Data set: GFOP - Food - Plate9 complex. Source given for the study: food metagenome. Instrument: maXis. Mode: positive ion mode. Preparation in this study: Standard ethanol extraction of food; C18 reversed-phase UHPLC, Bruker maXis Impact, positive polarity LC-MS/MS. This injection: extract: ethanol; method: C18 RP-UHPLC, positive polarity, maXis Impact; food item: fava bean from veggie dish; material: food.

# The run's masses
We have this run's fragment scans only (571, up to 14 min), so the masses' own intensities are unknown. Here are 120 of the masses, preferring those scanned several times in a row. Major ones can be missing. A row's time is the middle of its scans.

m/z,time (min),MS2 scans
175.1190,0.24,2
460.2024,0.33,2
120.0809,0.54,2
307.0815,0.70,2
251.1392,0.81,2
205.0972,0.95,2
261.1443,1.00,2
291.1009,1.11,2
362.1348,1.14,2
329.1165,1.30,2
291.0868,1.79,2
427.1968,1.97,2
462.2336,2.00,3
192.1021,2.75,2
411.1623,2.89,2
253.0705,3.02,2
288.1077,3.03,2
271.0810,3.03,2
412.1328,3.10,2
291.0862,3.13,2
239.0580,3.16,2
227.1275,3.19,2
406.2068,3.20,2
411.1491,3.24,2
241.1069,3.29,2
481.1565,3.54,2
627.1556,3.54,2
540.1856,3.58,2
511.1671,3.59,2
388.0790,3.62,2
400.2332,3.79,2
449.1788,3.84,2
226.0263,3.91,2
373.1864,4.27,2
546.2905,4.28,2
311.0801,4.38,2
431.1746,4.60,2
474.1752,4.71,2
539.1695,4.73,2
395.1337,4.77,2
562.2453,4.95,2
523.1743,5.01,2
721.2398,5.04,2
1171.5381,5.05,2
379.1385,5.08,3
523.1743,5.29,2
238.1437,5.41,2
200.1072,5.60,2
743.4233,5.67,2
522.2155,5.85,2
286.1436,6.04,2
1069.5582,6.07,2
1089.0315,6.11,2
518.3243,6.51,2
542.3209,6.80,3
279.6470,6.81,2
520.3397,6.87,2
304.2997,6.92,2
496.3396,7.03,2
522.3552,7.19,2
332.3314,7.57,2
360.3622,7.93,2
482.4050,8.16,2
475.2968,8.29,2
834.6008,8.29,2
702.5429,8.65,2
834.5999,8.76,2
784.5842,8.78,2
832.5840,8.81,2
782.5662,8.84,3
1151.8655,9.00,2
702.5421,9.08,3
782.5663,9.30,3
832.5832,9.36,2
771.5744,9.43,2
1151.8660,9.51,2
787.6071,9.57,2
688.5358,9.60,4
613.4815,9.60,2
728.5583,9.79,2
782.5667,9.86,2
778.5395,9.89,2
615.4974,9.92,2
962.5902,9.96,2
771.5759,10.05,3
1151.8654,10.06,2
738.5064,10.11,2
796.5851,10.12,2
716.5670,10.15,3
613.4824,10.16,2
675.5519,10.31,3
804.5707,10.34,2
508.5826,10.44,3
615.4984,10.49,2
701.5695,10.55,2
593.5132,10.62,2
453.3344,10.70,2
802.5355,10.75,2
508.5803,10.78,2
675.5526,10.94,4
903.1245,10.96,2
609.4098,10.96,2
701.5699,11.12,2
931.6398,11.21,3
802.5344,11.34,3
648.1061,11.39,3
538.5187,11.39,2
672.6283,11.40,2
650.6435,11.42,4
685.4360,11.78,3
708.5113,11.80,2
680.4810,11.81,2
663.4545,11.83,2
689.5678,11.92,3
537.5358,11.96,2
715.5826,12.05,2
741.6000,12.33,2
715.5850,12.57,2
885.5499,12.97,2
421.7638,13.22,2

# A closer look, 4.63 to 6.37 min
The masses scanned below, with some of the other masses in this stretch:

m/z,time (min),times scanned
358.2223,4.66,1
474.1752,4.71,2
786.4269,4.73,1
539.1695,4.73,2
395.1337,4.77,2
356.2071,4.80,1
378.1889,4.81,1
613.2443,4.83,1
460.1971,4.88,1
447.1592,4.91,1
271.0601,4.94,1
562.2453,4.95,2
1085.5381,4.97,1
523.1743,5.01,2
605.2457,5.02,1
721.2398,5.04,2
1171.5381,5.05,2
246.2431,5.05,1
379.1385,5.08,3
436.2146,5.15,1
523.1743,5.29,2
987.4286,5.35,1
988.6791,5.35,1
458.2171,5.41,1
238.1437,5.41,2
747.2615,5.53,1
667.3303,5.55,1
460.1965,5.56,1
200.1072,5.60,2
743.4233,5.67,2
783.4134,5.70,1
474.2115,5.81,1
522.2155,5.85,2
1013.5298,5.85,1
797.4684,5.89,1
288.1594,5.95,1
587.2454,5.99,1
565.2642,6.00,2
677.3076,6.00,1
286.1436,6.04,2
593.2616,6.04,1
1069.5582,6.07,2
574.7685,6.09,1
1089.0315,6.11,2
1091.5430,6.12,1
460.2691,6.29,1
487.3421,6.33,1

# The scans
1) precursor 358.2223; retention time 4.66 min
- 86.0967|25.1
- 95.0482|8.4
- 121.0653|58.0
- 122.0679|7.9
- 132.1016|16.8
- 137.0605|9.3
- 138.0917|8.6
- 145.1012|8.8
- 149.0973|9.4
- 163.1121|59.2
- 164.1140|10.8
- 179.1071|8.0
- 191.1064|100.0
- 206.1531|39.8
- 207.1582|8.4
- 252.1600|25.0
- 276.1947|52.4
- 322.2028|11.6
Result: C18H32NO6+; most likely C18H31NO6 as [M+H]+. No structure assigned. (p = 0.80).
Peak assignments: m/z 86.0967 C5H12N+; m/z 121.0653 C8H9O+; m/z 132.1016 C6H14NO2+; m/z 137.0605 C8H9O2+; m/z 138.0917 C8H12NO+; m/z 145.1012 C11H13+; m/z 163.1121 C11H15O+; m/z 179.1071 C11H15O2+; m/z 191.1064 C12H15O2+; m/z 252.1600 C14H22NO3+; m/z 322.2028 C18H28NO4+ (2 H2O lost)

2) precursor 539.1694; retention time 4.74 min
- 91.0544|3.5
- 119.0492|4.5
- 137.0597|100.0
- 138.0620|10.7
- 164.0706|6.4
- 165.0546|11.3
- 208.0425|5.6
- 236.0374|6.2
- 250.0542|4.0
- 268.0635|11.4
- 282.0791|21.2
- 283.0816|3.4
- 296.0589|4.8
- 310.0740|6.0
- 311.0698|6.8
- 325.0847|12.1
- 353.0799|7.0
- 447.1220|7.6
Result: Ranked ion formulas (unconfirmed): C18H32N2NaO15+, score 0.47; C24H31N2O10S+, score 0.22. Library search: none.

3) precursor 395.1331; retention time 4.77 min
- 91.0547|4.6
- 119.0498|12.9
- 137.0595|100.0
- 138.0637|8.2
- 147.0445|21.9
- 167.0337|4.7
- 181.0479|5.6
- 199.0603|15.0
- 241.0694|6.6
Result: C19H23O9+; most likely C19H22O9 as [M+H]+. No structure assigned. (p = 0.97). Class: Phenols.
Peak assignments: m/z 91.0547 C7H7+; m/z 119.0498 C8H7O+; m/z 137.0595 C8H9O2+; m/z 147.0445 C9H7O2+; m/z 167.0337 C8H7O4+; m/z 199.0603 C9H11O5+

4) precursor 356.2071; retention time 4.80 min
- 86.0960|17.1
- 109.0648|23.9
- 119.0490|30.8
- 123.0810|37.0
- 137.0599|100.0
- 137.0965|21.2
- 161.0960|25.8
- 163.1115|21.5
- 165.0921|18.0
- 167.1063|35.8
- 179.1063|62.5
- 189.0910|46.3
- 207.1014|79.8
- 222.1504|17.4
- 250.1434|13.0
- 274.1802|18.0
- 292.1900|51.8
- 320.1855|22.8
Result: The ion is C18H30NO6+. (p = 0.99).
Peak assignments: m/z 86.0960 C5H12N+; m/z 109.0648 C7H9O+; m/z 119.0490 C8H7O+; m/z 123.0810 C8H11O+; m/z 137.0599 C8H9O2+; m/z 137.0965 C9H13O+; m/z 161.0960 C11H13O+; m/z 163.1115 C11H15O+; m/z 165.0921 C10H13O2+; m/z 167.1063 C10H15O2+; m/z 179.1063 C11H15O2+; m/z 189.0910 C12H13O2+; m/z 207.1014 C12H15O3+; m/z 250.1434 C14H20NO3+; m/z 274.1802 C17H24NO2+; m/z 292.1900 C17H26NO3+ (CH2O2 + H2O lost); m/z 320.1855 C18H26NO4+ (2 H2O lost)

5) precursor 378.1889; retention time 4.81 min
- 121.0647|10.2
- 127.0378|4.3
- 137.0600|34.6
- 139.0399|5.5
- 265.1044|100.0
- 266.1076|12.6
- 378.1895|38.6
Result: Tentative composition C18H29NNaO6+. (p = 0.50).
Peak assignments: m/z 121.0647 C8H9O+; m/z 137.0600 C8H9O2+; m/z 139.0399 C7H7O3+; m/z 265.1044 C12H18NaO5+; m/z 378.1895 C18H29NNaO6+ precursor

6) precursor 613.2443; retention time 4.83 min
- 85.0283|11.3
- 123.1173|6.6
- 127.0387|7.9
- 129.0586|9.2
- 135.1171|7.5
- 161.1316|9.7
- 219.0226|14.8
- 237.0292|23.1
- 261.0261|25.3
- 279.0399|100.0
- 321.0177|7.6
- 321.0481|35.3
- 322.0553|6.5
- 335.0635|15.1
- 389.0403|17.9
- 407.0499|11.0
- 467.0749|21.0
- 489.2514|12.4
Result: Fragments with one fitting formula: 135.1171 C10H15+, 123.1173 C9H15+, 85.0283 C4H5O2+. Formula: undetermined. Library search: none.

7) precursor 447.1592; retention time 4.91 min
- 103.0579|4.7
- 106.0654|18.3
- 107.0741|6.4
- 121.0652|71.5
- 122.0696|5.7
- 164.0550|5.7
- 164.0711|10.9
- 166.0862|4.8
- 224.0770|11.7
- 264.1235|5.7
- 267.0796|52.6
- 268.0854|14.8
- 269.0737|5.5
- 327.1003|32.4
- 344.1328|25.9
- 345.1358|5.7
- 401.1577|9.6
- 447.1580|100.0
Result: Fragments with one fitting formula: 121.0652 C8H9O+, 106.0654 C7H8N+. Formula: undetermined. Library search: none.

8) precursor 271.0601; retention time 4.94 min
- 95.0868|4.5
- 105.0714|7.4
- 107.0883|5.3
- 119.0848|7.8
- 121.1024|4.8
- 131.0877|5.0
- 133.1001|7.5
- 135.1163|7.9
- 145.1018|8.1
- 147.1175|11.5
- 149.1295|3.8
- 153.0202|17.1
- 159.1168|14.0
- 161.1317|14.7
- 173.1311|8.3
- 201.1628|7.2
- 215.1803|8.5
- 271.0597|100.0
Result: Tentative composition C15H11O5+. This spectrum alone may not be enough to confirm it.

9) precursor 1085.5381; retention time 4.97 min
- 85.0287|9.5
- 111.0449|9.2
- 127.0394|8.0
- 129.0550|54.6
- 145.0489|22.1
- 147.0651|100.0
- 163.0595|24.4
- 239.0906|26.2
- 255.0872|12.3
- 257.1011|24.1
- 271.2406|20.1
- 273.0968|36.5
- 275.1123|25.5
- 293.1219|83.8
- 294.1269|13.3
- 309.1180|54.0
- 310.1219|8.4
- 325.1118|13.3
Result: C50H84O25, seen as [M+H]+. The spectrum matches Capsianoside ii, C=CC(C)(CCC=C(C)CCC=C(C)CCC=C(C)COC1OC(C)C(O)C(OC2OC(COC3OC(C)C(O)C(O)C3O)C(O)C(O)C2O)C1O)OC1OC(CO)C(O)C(O)C1OC1OC(CO)C(O)C(O)C1O (MSI level 2). Stereochemistry is not determined.
Peak assignments: m/z 85.0287 C4H5O2+; m/z 111.0449 C6H7O2+; m/z 127.0394 C6H7O3+; m/z 129.0550 C6H9O3+; m/z 145.0489 C6H9O4+; m/z 147.0651 C6H11O4+; m/z 163.0595 C6H11O5+; m/z 239.0906 C12H15O5+; m/z 255.0872 C12H15O6+; m/z 257.1011 C12H17O6+; m/z 273.0968 C12H17O7+; m/z 275.1123 C12H19O7+; m/z 309.1180 C12H21O9+; m/z 325.1118 C12H21O10+

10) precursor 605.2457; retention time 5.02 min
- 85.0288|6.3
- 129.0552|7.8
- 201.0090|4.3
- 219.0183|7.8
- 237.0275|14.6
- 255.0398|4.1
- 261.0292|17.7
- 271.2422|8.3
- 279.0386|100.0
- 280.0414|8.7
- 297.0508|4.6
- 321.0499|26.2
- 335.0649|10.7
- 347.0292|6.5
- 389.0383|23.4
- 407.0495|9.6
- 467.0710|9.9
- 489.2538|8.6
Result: Fragments with one fitting formula: 129.0552 C6H9O3+, 85.0288 C4H5O2+. Formula: undetermined. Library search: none.

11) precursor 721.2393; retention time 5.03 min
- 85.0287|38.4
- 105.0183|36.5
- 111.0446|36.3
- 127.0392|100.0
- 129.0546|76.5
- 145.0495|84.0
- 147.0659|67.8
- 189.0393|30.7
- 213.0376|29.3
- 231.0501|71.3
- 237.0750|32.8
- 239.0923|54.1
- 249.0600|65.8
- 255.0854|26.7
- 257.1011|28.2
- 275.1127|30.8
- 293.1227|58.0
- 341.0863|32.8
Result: C27H45O22+; most likely C27H44O22 as [M+H]+. No structure assigned. (p = 0.92).
Peak assignments: m/z 85.0287 C4H5O2+; m/z 105.0183 C3H5O4+; m/z 111.0446 C6H7O2+; m/z 127.0392 C6H7O3+; m/z 129.0546 C6H9O3+; m/z 145.0495 C6H9O4+; m/z 147.0659 C6H11O4+; m/z 189.0393 C7H9O6+; m/z 231.0501 C9H11O7+; m/z 237.0750 C12H13O5+; m/z 239.0923 C12H15O5+; m/z 249.0600 C9H13O8+; m/z 255.0854 C12H15O6+; m/z 257.1011 C12H17O6+; m/z 275.1127 C12H19O7+; m/z 293.1227 C12H21O8+; m/z 341.0863 C15H17O9+

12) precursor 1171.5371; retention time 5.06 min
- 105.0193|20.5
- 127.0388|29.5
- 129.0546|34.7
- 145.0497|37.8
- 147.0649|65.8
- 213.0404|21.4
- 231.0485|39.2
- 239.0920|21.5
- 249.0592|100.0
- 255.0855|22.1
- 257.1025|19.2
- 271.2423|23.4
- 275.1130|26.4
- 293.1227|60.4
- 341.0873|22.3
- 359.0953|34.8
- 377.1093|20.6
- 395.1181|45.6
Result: The ion is C53H87O28+. (p = 0.91).
Peak assignments: m/z 105.0193 C3H5O4+; m/z 127.0388 C6H7O3+; m/z 129.0546 C6H9O3+; m/z 145.0497 C6H9O4+; m/z 147.0649 C6H11O4+; m/z 213.0404 C9H9O6+; m/z 239.0920 C12H15O5+; m/z 255.0855 C12H15O6+; m/z 257.1025 C12H17O6+; m/z 271.2423 C20H31+; m/z 275.1130 C12H19O7+; m/z 293.1227 C12H21O8+; m/z 341.0873 C15H17O9+; m/z 377.1093 C15H21O11+; m/z 395.1181 C15H23O12+

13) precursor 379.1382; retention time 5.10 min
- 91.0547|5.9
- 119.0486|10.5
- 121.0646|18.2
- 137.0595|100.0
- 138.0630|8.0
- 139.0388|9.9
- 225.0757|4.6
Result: C19H23O8+; most likely C19H22O8 as [M+H]+. No structure assigned. (p = 0.91). Class: Phenols.
Peak assignments: m/z 91.0547 C7H7+; m/z 119.0486 C8H7O+; m/z 121.0646 C8H9O+; m/z 137.0595 C8H9O2+; m/z 139.0388 C7H7O3+; m/z 225.0757 C11H13O5+

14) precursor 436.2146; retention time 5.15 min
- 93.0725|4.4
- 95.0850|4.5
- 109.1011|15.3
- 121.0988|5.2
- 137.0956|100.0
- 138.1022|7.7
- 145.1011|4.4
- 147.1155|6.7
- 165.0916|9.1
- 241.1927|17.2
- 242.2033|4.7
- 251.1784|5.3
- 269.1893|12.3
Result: Fragments with one fitting formula: 165.0916 C10H13O2+, 138.1022 C7H12N3+, 109.1011 C8H13+. Formula: undetermined. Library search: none.

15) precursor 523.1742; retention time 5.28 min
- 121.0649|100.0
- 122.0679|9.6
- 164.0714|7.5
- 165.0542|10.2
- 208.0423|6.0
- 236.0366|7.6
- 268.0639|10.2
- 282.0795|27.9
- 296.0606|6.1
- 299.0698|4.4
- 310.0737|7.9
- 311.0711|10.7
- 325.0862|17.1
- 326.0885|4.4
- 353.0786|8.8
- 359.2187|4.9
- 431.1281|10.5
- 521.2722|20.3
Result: Fragments with one fitting formula: 121.0649 C8H9O+. Ranked ion formulas (unconfirmed): C24H31N2O9S+, score 0.25. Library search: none.

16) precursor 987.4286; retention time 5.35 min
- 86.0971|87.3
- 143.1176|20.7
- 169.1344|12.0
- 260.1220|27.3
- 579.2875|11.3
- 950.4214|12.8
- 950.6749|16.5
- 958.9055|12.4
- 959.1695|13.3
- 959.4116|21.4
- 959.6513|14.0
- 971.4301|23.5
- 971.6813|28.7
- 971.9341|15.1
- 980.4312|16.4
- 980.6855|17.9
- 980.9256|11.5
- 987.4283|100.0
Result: Fragments with one fitting formula: 169.1344 C9H17N2O+, 86.0971 C5H12N+. Commonly read as 86.0971 (leucine or isoleucine immonium), though other structures fit. Formula: undetermined. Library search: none.

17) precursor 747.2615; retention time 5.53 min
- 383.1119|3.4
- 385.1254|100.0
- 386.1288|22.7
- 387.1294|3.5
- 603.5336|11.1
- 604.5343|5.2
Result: Tentative composition C38H44NaO14+. (p = 0.71).
Peak assignments: m/z 385.1254 C19H22NaO7+

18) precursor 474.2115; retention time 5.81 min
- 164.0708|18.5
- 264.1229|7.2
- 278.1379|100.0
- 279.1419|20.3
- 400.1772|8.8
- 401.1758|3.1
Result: Tentative composition C25H32NO8+. (p = 0.82).
Peak assignments: m/z 164.0708 C9H10NO2+; m/z 264.1229 C14H18NO4+; m/z 278.1379 C15H20NO4+; m/z 400.1772 C22H26NO6+ (C3H6O2 lost)

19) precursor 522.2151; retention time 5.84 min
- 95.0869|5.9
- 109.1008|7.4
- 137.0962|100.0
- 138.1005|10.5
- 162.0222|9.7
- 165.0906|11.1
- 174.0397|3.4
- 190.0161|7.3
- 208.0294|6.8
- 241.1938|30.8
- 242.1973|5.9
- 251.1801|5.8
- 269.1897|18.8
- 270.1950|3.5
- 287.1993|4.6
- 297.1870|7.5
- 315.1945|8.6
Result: Fragments with one fitting formula: 137.0962 C9H13O+, 109.1008 C8H13+. Formula: undetermined. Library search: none.

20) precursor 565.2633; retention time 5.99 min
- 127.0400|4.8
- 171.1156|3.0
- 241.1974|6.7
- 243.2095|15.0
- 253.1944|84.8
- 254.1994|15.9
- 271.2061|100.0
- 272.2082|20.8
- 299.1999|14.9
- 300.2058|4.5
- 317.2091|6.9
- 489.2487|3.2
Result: Tentative composition C29H41O11+. This ion alone may not settle the call. (p = 0.90).
Peak assignments: m/z 127.0400 C6H7O3+; m/z 253.1944 C19H25+; m/z 271.2061 C19H27O+; m/z 299.1999 C20H27O2+

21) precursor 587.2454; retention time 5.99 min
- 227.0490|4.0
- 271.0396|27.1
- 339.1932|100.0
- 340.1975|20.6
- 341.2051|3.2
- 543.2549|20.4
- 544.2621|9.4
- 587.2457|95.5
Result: The ion is C29H40NaO11+. (p = 0.92).
Peak assignments: m/z 339.1932 C20H28NaO3+; m/z 543.2549 C28H40NaO9+ (CO2 lost); m/z 587.2457 C29H40NaO11+ precursor

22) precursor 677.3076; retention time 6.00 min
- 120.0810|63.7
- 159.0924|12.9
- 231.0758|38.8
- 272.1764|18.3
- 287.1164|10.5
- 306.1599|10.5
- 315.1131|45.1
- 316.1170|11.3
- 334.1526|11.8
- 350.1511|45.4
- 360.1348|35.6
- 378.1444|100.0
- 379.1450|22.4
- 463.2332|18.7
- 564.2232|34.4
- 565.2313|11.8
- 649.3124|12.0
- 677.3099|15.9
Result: C38H41N6O6+; most likely C38H40N6O6 as [M+H]+. No structure assigned. (p = 0.76).
Peak assignments: m/z 120.0810 C8H10N+; m/z 159.0924 C10H11N2+; m/z 231.0758 C12H11N2O3+; m/z 272.1764 C16H22N3O+; m/z 306.1599 C19H20N3O+; m/z 315.1131 C20H15N2O2+; m/z 350.1511 C20H20N3O3+; m/z 360.1348 C21H18N3O3+; m/z 378.1444 C21H20N3O4+; m/z 463.2332 C26H31N4O4+; m/z 564.2232 C32H30N5O5+; m/z 649.3124 C37H41N6O5+ (CO lost); m/z 677.3099 C38H41N6O6+ precursor

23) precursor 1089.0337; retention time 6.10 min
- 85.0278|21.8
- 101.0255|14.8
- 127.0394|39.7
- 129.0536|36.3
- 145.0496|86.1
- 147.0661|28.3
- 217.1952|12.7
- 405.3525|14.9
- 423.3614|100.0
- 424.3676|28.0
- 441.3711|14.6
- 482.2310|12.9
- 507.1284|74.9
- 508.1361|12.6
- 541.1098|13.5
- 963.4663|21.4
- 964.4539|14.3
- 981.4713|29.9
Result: Fragments with one fitting formula: 127.0394 C6H7O3+, 85.0278 C4H5O2+. Formula: undetermined. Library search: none.

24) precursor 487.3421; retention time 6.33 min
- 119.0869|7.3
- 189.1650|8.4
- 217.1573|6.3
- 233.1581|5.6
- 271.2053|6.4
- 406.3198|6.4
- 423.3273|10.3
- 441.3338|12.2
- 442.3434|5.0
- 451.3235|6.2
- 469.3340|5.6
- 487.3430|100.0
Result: The ion is C30H47O5+.

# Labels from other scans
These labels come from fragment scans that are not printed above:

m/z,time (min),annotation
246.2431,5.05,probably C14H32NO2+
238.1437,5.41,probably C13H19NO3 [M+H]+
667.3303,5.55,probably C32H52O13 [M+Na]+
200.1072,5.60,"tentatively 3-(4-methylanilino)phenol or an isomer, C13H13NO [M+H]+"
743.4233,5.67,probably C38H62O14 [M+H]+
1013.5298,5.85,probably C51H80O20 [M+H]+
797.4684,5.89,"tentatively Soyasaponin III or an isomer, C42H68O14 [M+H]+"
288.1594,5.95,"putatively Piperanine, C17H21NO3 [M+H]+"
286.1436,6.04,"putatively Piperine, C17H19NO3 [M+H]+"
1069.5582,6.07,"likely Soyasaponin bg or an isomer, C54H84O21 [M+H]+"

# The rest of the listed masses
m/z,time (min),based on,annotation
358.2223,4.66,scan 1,probably C18H31NO6 [M+H]+
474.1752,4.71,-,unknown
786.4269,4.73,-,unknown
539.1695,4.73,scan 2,unknown
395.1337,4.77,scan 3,probably C19H22O9 [M+H]+
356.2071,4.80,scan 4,C18H30NO6+
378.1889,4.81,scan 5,tentatively C18H29NNaO6+
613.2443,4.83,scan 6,unknown
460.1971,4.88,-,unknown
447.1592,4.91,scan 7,unknown
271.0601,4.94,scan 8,tentatively C15H11O5+
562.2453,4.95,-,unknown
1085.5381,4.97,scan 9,"putatively Capsianoside ii or an isomer, C50H84O25 [M+H]+"
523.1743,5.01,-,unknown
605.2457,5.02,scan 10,unknown
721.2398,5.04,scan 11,probably C27H44O22 [M+H]+
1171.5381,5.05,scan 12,C53H87O28+
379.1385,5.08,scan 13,probably C19H22O8 [M+H]+
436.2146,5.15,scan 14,unknown
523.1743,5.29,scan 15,unknown
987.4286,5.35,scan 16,unknown
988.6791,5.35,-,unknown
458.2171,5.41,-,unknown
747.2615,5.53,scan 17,tentatively C38H44NaO14+
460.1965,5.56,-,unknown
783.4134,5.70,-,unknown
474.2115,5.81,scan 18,tentatively C25H32NO8+
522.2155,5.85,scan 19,unknown
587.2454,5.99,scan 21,C29H40NaO11+
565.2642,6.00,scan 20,tentatively C29H41O11+
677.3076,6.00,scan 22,probably C38H40N6O6 [M+H]+
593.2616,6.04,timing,probably [2M+Na]+ of the molecule that gives 286.1436 (putatively Piperine)
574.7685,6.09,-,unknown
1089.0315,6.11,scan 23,unknown
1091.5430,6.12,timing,probably [M+Na]+ of the molecule that gives 1069.5582 (likely Soyasaponin bg or an isomer)
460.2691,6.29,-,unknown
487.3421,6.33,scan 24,probably C30H47O5+

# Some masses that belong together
- At 6.04 min, 2 masses probably come from one molecule, putatively Piperine (C17H19NO3): 286.1436 [M+H]+ and 593.2616 [2M+Na]+.
- At 6.07 min, 2 masses probably come from one molecule, likely Soyasaponin bg or an isomer (C54H84O21): 1069.5582 [M+H]+ and 1091.5430 [M+Na]+.